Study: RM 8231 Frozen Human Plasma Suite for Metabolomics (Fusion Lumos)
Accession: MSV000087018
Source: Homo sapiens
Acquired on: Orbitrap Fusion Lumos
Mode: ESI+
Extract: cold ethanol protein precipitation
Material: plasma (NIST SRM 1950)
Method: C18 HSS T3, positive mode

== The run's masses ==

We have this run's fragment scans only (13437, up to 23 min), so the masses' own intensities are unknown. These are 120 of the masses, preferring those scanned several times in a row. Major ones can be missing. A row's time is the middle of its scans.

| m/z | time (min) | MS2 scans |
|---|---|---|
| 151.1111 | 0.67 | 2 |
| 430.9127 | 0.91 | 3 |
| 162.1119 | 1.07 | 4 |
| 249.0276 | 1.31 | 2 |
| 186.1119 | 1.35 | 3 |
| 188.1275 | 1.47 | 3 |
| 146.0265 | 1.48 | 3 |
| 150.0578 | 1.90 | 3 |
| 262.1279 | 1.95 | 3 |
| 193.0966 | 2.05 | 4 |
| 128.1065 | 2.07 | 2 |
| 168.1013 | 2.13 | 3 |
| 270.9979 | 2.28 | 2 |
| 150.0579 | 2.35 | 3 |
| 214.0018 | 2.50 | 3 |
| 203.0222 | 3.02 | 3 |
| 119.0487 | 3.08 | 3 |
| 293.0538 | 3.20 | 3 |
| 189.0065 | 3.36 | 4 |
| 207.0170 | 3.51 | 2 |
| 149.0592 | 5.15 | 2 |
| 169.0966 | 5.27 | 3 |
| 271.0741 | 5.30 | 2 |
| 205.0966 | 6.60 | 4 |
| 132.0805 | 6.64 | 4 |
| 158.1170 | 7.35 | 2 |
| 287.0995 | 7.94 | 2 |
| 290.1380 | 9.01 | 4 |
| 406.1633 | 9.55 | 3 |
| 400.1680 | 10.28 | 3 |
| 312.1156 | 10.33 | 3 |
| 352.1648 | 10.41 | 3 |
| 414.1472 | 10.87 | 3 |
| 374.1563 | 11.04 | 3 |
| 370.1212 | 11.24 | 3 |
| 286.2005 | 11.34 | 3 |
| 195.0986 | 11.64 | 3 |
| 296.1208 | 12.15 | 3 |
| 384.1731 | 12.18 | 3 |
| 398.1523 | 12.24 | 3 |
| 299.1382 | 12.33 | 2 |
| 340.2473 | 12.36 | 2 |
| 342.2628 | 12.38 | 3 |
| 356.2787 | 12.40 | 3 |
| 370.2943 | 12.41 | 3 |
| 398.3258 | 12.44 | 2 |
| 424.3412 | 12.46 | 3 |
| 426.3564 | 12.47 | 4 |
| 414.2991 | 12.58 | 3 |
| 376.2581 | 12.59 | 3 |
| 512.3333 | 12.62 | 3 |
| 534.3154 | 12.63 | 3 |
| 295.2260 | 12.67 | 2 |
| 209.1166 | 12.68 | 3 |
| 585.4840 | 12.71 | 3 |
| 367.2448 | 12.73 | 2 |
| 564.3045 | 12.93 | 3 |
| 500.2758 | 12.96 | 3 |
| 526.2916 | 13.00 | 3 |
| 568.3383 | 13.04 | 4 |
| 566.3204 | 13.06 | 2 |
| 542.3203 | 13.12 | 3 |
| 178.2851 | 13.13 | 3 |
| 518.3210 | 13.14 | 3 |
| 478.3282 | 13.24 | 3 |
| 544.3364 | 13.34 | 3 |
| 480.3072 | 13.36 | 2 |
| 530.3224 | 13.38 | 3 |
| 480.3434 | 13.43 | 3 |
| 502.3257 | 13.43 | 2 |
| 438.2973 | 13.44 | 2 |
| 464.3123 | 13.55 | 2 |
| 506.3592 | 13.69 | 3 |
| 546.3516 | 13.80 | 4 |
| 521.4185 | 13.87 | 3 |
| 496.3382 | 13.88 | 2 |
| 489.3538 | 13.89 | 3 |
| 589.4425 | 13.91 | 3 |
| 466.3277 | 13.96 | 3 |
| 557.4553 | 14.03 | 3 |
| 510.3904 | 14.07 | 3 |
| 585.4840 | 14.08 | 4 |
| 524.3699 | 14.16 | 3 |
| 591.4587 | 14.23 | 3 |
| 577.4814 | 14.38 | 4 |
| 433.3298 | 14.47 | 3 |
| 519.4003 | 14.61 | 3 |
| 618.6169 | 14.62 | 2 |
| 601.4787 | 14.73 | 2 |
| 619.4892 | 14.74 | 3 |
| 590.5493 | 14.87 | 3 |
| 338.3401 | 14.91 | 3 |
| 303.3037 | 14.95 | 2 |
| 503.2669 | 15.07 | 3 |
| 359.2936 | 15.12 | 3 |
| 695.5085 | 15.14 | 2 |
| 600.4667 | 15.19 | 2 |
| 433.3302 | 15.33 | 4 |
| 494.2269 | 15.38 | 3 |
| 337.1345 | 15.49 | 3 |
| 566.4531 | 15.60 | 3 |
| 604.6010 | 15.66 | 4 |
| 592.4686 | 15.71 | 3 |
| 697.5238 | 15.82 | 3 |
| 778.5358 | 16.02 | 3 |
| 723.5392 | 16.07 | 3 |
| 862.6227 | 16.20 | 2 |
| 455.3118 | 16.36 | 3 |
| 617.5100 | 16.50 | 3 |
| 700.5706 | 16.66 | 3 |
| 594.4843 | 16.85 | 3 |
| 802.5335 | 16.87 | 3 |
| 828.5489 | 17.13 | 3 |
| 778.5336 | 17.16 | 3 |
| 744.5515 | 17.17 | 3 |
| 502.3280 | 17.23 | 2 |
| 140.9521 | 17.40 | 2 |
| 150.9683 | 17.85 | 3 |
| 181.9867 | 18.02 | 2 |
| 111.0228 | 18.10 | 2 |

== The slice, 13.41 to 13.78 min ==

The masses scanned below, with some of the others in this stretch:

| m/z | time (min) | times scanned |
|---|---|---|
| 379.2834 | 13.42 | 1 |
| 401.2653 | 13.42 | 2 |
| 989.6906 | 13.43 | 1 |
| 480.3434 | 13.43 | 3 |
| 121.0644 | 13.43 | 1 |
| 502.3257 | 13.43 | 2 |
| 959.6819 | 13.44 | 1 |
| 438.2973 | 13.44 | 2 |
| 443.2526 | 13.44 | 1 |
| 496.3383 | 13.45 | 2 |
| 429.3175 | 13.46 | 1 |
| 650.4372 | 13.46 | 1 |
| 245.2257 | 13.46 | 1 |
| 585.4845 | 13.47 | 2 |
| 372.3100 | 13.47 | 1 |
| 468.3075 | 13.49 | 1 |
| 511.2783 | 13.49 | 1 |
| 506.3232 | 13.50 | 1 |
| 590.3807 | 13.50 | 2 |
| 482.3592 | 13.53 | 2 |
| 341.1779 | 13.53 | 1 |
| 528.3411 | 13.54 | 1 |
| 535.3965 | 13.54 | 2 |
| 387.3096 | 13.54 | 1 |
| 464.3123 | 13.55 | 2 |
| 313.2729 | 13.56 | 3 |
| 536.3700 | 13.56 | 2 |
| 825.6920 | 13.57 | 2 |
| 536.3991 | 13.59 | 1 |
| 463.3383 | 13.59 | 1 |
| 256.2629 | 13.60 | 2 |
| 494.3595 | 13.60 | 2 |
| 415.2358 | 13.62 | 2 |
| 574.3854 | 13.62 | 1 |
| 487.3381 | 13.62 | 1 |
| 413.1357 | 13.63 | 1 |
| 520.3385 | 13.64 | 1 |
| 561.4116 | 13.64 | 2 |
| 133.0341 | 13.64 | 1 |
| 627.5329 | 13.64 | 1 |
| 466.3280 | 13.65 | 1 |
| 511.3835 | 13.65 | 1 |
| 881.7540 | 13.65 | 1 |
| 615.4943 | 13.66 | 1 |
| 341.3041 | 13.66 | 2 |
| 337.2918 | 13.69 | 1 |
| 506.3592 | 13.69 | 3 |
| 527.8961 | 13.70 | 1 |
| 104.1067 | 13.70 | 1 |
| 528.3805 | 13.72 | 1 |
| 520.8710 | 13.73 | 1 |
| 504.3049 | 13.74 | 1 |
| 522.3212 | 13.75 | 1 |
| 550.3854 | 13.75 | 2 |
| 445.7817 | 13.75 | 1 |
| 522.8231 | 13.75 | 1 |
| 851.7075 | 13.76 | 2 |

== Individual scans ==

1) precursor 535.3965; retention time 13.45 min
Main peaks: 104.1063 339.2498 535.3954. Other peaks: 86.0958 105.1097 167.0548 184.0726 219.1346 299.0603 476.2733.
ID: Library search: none. No formula scored well. Fragments with one fitting formula: 104.1063 C5H14NO+, 86.0958 C5H12N+. Often a marker: 104.1063 (choline); isomers are possible.

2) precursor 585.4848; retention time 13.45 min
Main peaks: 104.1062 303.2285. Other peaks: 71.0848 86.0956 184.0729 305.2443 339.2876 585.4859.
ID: Ion C36H66NaO4+, likely [M+Na]+ of C36H66O4; structure open. (p = 0.94).
Annotated peaks:
585.4859 precursor
305.2443 C18H34NaO2+
303.2285 C18H32NaO2+
Possible structures for C36H66O4 [M+Na]+ (probability):
FAHFA 36:2, CCCCCCCCC=CCCCCCCCC(=O)OC(C=CCCCCCCCC)CCCCCCC(=O)O, p=10%
12-[(9Z,12Z)-octadeca-9,12-dienoyl]oxyoctadecanoic acid, CCCCCC=CCC=CCCCCCCCC(=O)OC(CCCCCC)CCCCCCCCCCC(=O)O, p=10%
10-[(9Z,12Z)-octadeca-9,12-dienoyl]oxyoctadecanoic acid, CCCCCC=CCC=CCCCCCCCC(=O)OC(CCCCCCCC)CCCCCCCCC(=O)O, p=6%
[(Z)-octadec-9-enoyl] (Z)-octadec-9-eneperoxoate, CCCCCCCCC=CCCCCCCCC(=O)OOC(=O)CCCCCCCC=CCCCCCCCC, p=5%
11-[(9Z,12Z)-octadeca-9,12-dienoyl]oxyoctadecanoic acid, CCCCCC=CCC=CCCCCCCCC(=O)OC(CCCCCCC)CCCCCCCCCC(=O)O, p=4%
none of these, p=65%

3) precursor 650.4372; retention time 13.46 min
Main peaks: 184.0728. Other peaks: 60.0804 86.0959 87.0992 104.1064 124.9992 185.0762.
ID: A weak lead: PC 25:1;O, C33H65NO9P, [M]+. (p = 0.55).
Annotated peaks:
184.0728 C5H15NO4P+
124.9992 C2H6O4P+
104.1064 C5H14NO+
86.0959 C5H12N+

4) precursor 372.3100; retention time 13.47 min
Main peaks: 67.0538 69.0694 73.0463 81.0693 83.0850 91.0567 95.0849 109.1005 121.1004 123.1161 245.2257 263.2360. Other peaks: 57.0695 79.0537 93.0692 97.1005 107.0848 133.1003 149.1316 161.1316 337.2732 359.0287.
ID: [M+NH4]+ of C21H38O4. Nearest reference: MG 18:2; the fit is partial. Belongs to monoacylglycerol.
Annotated peaks:
263.2360 C18H31O+
245.2257 C18H29+
161.1316 C12H17+
149.1316 C11H17+
133.1003 C10H13+
123.1161 C9H15+
121.1004 C9H13+
109.1005 C8H13+
107.0848 C8H11+
97.1005 C7H13+
95.0849 C7H11+
93.0692 C7H9+
83.0850 C6H11+
81.0693 C6H9+
79.0537 C6H7+

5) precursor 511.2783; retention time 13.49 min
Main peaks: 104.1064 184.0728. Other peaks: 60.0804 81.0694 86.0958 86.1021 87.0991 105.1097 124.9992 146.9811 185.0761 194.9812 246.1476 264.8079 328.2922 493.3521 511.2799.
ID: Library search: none. No formula scored well. Fragments with one fitting formula: 104.1064 C5H14NO+, 86.0958 C5H12N+, 60.0804 C3H10N+. Often a marker: 104.1064 (choline); isomers are possible.

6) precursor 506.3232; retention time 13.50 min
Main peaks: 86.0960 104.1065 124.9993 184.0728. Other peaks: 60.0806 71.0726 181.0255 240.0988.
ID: Lipid: LPC 17:2 (C25H48NO7P, [M+H]+). Double-bond position and branching are not determined.
Annotated peaks:
240.0988 C8H19NO5P+
184.0728 C5H15NO4P+
181.0255 C5H10O5P+
124.9993 C2H6O4P+
104.1065 C5H14NO+
86.0960 C5H12N+
60.0806 C3H10N+

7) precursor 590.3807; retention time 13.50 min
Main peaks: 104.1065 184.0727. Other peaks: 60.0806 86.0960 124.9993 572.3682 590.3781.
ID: Ion formula C30H57NO8P+; adduct and structure open. (p = 1.00). Class: Glycerophospholipids.
Annotated peaks:
590.3781 precursor
184.0727 C5H15NO4P+
124.9993 C2H6O4P+
104.1065 C5H14NO+
86.0960 C5H12N+
60.0806 C3H10N+

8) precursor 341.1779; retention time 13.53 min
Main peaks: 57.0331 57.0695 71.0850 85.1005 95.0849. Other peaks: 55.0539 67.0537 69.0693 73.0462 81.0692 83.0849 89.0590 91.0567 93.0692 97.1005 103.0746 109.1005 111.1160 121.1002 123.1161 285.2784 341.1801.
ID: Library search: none. Candidate ion formulas, none certain: C18H29O4S+, score 0.09. Fragments with one fitting formula: 123.1161 C9H15+, 111.1160 C8H15+, 109.1005 C8H13+, 97.1005 C7H13+, 95.0849 C7H11+, 89.0590 C4H9O2+, 85.1005 C6H13+, 83.0849 C6H11+, 81.0692 C6H9+, 71.0850 C5H11+, 69.0693 C5H9+, 67.0537 C5H7+, 57.0695 C4H9+, 57.0331 C3H5O+, 55.0539 C4H7+.

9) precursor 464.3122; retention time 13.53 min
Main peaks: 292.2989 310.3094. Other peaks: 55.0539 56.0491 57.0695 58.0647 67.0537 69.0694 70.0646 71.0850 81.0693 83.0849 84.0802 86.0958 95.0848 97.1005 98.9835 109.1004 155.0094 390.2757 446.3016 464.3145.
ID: Ion C23H47NO6P+, likely [M+H]+ of C23H46NO6P; structure open. (p = 0.97). Class: Glycerophospholipids.
Annotated peaks:
464.3145 precursor
446.3016 C23H45NO5P+ (H2O lost)
390.2757 C20H41NO4P+ (C3H6O2 lost)
310.3094 C20H40NO+
292.2989 C20H38N+
95.0848 C7H11+
86.0958 C5H12N+
84.0802 C5H10N+
81.0693 C6H9+
69.0694 C5H9+
67.0537 C5H7+
Possible structures for C23H46NO6P [M+H]+ (probability):
CCCCCC=CCC=CCCCCCCCCNCCOP(=O)(O)OCC(O)CO (in silico), p=13%
none of these, p=87%

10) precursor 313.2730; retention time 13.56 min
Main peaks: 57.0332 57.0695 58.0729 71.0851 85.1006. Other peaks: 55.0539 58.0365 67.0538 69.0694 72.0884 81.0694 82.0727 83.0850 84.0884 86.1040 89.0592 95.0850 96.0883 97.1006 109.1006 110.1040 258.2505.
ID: A weak lead: MG 16:0, C19H38O4, [M+H-H2O]+. (p = 0.50).
Annotated peaks:
109.1006 C8H13+
97.1006 C7H13+
95.0850 C7H11+
85.1006 C6H13+
83.0850 C6H11+
81.0694 C6H9+
71.0851 C5H11+
69.0694 C5H9+
67.0538 C5H7+
57.0695 C4H9+
57.0332 C3H5O+
55.0539 C4H7+

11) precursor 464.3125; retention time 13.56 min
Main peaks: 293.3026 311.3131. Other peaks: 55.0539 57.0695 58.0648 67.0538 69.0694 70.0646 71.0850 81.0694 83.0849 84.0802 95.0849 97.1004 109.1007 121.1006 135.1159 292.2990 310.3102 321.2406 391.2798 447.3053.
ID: Ion formula C23H47NO6P+; adduct and structure open.

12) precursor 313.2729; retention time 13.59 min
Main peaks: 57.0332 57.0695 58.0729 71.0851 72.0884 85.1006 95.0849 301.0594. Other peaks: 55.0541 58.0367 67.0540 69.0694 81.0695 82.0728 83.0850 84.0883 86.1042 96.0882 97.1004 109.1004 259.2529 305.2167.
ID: Probably MG 16:0, C19H38O4, as [M+H-H2O]+. (p = 0.89).
Annotated peaks:
109.1004 C8H13+
97.1004 C7H13+
95.0849 C7H11+
85.1006 C6H13+
83.0850 C6H11+
81.0695 C6H9+
71.0851 C5H11+
69.0694 C5H9+
67.0540 C5H7+
57.0695 C4H9+
57.0332 C3H5O+
55.0541 C4H7+

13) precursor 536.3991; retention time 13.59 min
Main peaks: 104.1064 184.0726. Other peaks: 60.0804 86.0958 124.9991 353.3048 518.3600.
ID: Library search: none. No formula scored well. Fragments with one fitting formula: 104.1064 C5H14NO+, 86.0958 C5H12N+, 60.0804 C3H10N+. Often a marker: 104.1064 (choline); isomers are possible.

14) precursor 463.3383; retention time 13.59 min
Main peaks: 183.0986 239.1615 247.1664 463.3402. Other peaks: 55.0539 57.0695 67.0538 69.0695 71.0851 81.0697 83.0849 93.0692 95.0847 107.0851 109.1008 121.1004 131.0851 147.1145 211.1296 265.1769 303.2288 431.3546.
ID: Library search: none. No formula scored well. Fragments with one fitting formula: 109.1008 C8H13+, 95.0847 C7H11+, 83.0849 C6H11+, 81.0697 C6H9+, 69.0695 C5H9+, 67.0538 C5H7+, 57.0695 C4H9+.

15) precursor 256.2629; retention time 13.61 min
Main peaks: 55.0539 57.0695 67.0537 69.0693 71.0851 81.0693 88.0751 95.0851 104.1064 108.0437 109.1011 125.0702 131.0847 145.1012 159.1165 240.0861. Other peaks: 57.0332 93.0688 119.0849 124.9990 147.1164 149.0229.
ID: Tentative composition C16H34NO+. (p = 0.70).
Annotated peaks:
109.1011 C8H13+
95.0851 C7H11+
93.0688 C7H9+
81.0693 C6H9+
71.0851 C5H11+
69.0693 C5H9+
67.0537 C5H7+
57.0695 C4H9+
57.0332 C3H5O+
55.0539 C4H7+

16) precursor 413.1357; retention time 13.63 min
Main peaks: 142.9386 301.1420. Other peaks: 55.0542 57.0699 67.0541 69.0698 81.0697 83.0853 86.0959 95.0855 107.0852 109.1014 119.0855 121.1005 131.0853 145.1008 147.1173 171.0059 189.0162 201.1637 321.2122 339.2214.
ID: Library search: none. No formula scored well. Fragments with one fitting formula: 145.1008 C11H13+, 95.0855 C7H11+, 81.0697 C6H9+, 57.0699 C4H9+, 55.0542 C4H7+.

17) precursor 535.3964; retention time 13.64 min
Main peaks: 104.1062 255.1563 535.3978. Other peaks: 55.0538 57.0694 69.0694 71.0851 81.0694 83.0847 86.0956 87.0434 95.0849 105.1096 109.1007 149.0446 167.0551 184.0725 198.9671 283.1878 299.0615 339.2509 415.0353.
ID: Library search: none. No formula scored well. Fragments with one fitting formula: 167.0551 C6H7N4O2+, 104.1062 C5H14NO+, 95.0849 C7H11+, 86.0956 C5H12N+, 83.0847 C6H11+, 69.0694 C5H9+, 57.0694 C4H9+. Often a marker: 104.1062 (choline); isomers are possible.

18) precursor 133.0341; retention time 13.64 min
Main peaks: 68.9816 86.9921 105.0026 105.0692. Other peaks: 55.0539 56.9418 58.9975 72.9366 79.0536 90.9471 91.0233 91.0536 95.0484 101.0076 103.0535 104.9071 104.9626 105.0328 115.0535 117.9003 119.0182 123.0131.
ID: Probably not a sample metabolite as such: magnesium adduct ion, MgC3H9O4+. (p = 0.97)

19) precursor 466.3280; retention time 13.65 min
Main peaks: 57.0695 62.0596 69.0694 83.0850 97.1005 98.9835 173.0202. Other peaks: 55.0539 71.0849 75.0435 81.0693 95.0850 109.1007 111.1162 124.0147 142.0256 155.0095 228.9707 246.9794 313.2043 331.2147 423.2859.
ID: Ion C23H49NO6P+, likely [M+H]+ of C23H48NO6P; structure open. (p = 0.97). Class: Glycerophospholipids.
Annotated peaks:
173.0202 C3H10O6P+
155.0095 C3H8O5P+
142.0256 C2H9NO4P+
124.0147 C2H7NO3P+
111.1162 C8H15+
109.1007 C8H13+
98.9835 H4O4P+
97.1005 C7H13+
95.0850 C7H11+
83.0850 C6H11+
81.0693 C6H9+
75.0435 C3H7O2+
71.0849 C5H11+
69.0694 C5H9+
62.0596 C2H8NO+
57.0695 C4H9+
55.0539 C4H7+

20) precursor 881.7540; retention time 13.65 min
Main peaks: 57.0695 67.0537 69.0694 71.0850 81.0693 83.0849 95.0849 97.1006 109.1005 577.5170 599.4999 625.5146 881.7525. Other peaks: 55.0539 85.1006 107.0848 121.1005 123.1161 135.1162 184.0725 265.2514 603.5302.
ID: Ion C55H102NaO6+, likely [M+Na]+ of C55H102O6; structure open. (p = 0.90). Class: Glycerolipids.
Annotated peaks:
881.7525 precursor
625.5146 C39H70NaO4+
599.4999 C39H67O4+
577.5170 C37H69O4+
265.2514 C18H33O+
135.1162 C10H15+
123.1161 C9H15+
121.1005 C9H13+
109.1005 C8H13+
107.0848 C8H11+
97.1006 C7H13+
95.0849 C7H11+
85.1006 C6H13+
83.0849 C6H11+
81.0693 C6H9+
71.0850 C5H11+
69.0694 C5H9+
67.0537 C5H7+
57.0695 C4H9+
55.0539 C4H7+

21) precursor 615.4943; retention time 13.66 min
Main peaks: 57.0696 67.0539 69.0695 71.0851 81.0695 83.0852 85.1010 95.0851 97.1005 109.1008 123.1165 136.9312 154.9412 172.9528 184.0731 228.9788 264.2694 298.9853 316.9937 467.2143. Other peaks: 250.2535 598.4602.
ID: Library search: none. No formula scored well. Fragments with one fitting formula: 123.1165 C9H15+, 109.1008 C8H13+, 97.1005 C7H13+, 95.0851 C7H11+, 85.1010 C6H13+, 83.0852 C6H11+, 81.0695 C6H9+, 71.0851 C5H11+, 69.0695 C5H9+, 67.0539 C5H7+, 57.0696 C4H9+.

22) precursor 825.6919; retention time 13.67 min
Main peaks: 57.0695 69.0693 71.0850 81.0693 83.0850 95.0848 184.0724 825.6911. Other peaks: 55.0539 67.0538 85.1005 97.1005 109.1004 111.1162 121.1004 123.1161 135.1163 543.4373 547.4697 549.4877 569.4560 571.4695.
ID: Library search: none. No formula scored well. Fragments with one fitting formula: 135.1163 C10H15+, 123.1161 C9H15+, 121.1004 C9H13+, 111.1162 C8H15+, 109.1004 C8H13+, 97.1005 C7H13+, 95.0848 C7H11+, 85.1005 C6H13+, 83.0850 C6H11+, 81.0693 C6H9+, 71.0850 C5H11+, 69.0693 C5H9+, 67.0538 C5H7+, 57.0695 C4H9+, 55.0539 C4H7+.

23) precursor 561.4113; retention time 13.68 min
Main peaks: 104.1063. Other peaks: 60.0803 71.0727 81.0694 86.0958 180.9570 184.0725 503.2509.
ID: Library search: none. No formula scored well. Fragments with one fitting formula: 104.1063 C5H14NO+, 86.0958 C5H12N+. Often a marker: 104.1063 (choline); isomers are possible.

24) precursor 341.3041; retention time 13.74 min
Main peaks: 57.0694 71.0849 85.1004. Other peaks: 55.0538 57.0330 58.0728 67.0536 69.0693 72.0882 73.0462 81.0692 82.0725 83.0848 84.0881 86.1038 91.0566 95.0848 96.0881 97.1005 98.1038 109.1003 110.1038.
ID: Probably MG 18:0, C21H42O4, as [M+H-H2O]+. (p = 0.78).
Annotated peaks:
109.1003 C8H13+
97.1005 C7H13+
95.0848 C7H11+
85.1004 C6H13+
83.0848 C6H11+
81.0692 C6H9+
71.0849 C5H11+
69.0693 C5H9+
67.0536 C5H7+
57.0694 C4H9+
57.0330 C3H5O+
55.0538 C4H7+

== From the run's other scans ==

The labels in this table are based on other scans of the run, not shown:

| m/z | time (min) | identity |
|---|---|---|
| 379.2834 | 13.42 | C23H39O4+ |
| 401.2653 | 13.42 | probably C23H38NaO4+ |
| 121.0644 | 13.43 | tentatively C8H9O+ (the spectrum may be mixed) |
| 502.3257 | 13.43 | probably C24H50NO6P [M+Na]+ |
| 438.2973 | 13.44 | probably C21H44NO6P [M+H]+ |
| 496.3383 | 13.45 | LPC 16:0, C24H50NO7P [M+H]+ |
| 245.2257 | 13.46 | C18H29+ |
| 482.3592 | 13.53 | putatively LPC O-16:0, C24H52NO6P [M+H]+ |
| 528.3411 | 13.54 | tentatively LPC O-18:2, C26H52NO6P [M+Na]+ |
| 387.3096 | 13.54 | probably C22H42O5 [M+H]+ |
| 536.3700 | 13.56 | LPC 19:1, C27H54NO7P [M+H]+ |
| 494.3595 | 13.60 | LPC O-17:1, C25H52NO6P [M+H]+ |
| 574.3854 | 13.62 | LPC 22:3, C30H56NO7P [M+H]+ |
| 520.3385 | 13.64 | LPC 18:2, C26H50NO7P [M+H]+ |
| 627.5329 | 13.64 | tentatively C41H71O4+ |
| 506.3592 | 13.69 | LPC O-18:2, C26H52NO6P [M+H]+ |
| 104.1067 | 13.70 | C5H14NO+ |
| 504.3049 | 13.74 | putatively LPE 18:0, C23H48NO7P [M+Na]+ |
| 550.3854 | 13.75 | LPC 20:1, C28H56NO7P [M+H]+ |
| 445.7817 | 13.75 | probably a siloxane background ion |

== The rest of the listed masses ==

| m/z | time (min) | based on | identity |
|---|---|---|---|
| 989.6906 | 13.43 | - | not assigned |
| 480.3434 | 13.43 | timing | probably [M+H]+ of the molecule that gives 502.3257 (C24H50NO6P) |
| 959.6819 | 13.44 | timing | probably [2M+H]+ of the molecule that gives 502.3257 (C24H50NO6P) |
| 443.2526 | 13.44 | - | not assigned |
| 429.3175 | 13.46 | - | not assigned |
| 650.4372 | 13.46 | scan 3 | tentatively PC 25:1;O, C33H65NO9P [M]+ |
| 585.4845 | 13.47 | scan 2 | probably C36H66O4 [M+Na]+ |
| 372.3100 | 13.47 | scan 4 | tentatively MG 18:2 or an isomer, C21H38O4 [M+NH4]+ |
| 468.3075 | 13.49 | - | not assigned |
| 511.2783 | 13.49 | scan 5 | not assigned |
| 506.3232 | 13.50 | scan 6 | LPC 17:2, C25H48NO7P [M+H]+ |
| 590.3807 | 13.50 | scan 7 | C30H57NO8P+ |
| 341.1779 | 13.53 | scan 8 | not assigned |
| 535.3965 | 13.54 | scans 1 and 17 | not assigned |
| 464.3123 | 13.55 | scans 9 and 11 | probably C23H46NO6P [M+H]+ |
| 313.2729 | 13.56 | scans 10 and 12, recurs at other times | likely MG 16:0, C19H38O4 [M+H-H2O]+ (perhaps background, or a peak's tail) |
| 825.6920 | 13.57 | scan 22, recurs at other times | not assigned (perhaps background, or a peak's tail) |
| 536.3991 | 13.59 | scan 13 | not assigned |
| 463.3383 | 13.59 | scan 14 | not assigned |
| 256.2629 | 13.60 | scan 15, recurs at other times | tentatively C16H34NO+ (perhaps background, or a peak's tail) |
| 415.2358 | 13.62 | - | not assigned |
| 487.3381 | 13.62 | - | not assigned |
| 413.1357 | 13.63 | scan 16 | not assigned |
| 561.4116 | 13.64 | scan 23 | not assigned |
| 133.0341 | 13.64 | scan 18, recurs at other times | probably a magnesium adduct ion (perhaps background, or a peak's tail) |
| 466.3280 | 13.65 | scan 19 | probably C23H48NO6P [M+H]+ |
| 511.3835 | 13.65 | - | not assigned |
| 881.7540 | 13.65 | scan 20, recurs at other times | probably C55H102O6 [M+Na]+ (perhaps background, or a peak's tail) |
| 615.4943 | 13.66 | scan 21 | not assigned |
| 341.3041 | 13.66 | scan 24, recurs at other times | likely MG 18:0, C21H42O4 [M+H-H2O]+ (perhaps background, or a peak's tail) |
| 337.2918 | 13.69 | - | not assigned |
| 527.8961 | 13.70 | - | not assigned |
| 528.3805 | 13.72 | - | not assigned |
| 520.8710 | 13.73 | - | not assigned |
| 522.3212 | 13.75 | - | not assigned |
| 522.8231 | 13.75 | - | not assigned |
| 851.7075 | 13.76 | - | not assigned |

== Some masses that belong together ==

- At 13.43 min, 3 masses probably come from one molecule, C24H50NO6P: 502.3257 [M+Na]+, 480.3434 [M+H]+ and 959.6819 [2M+H]+.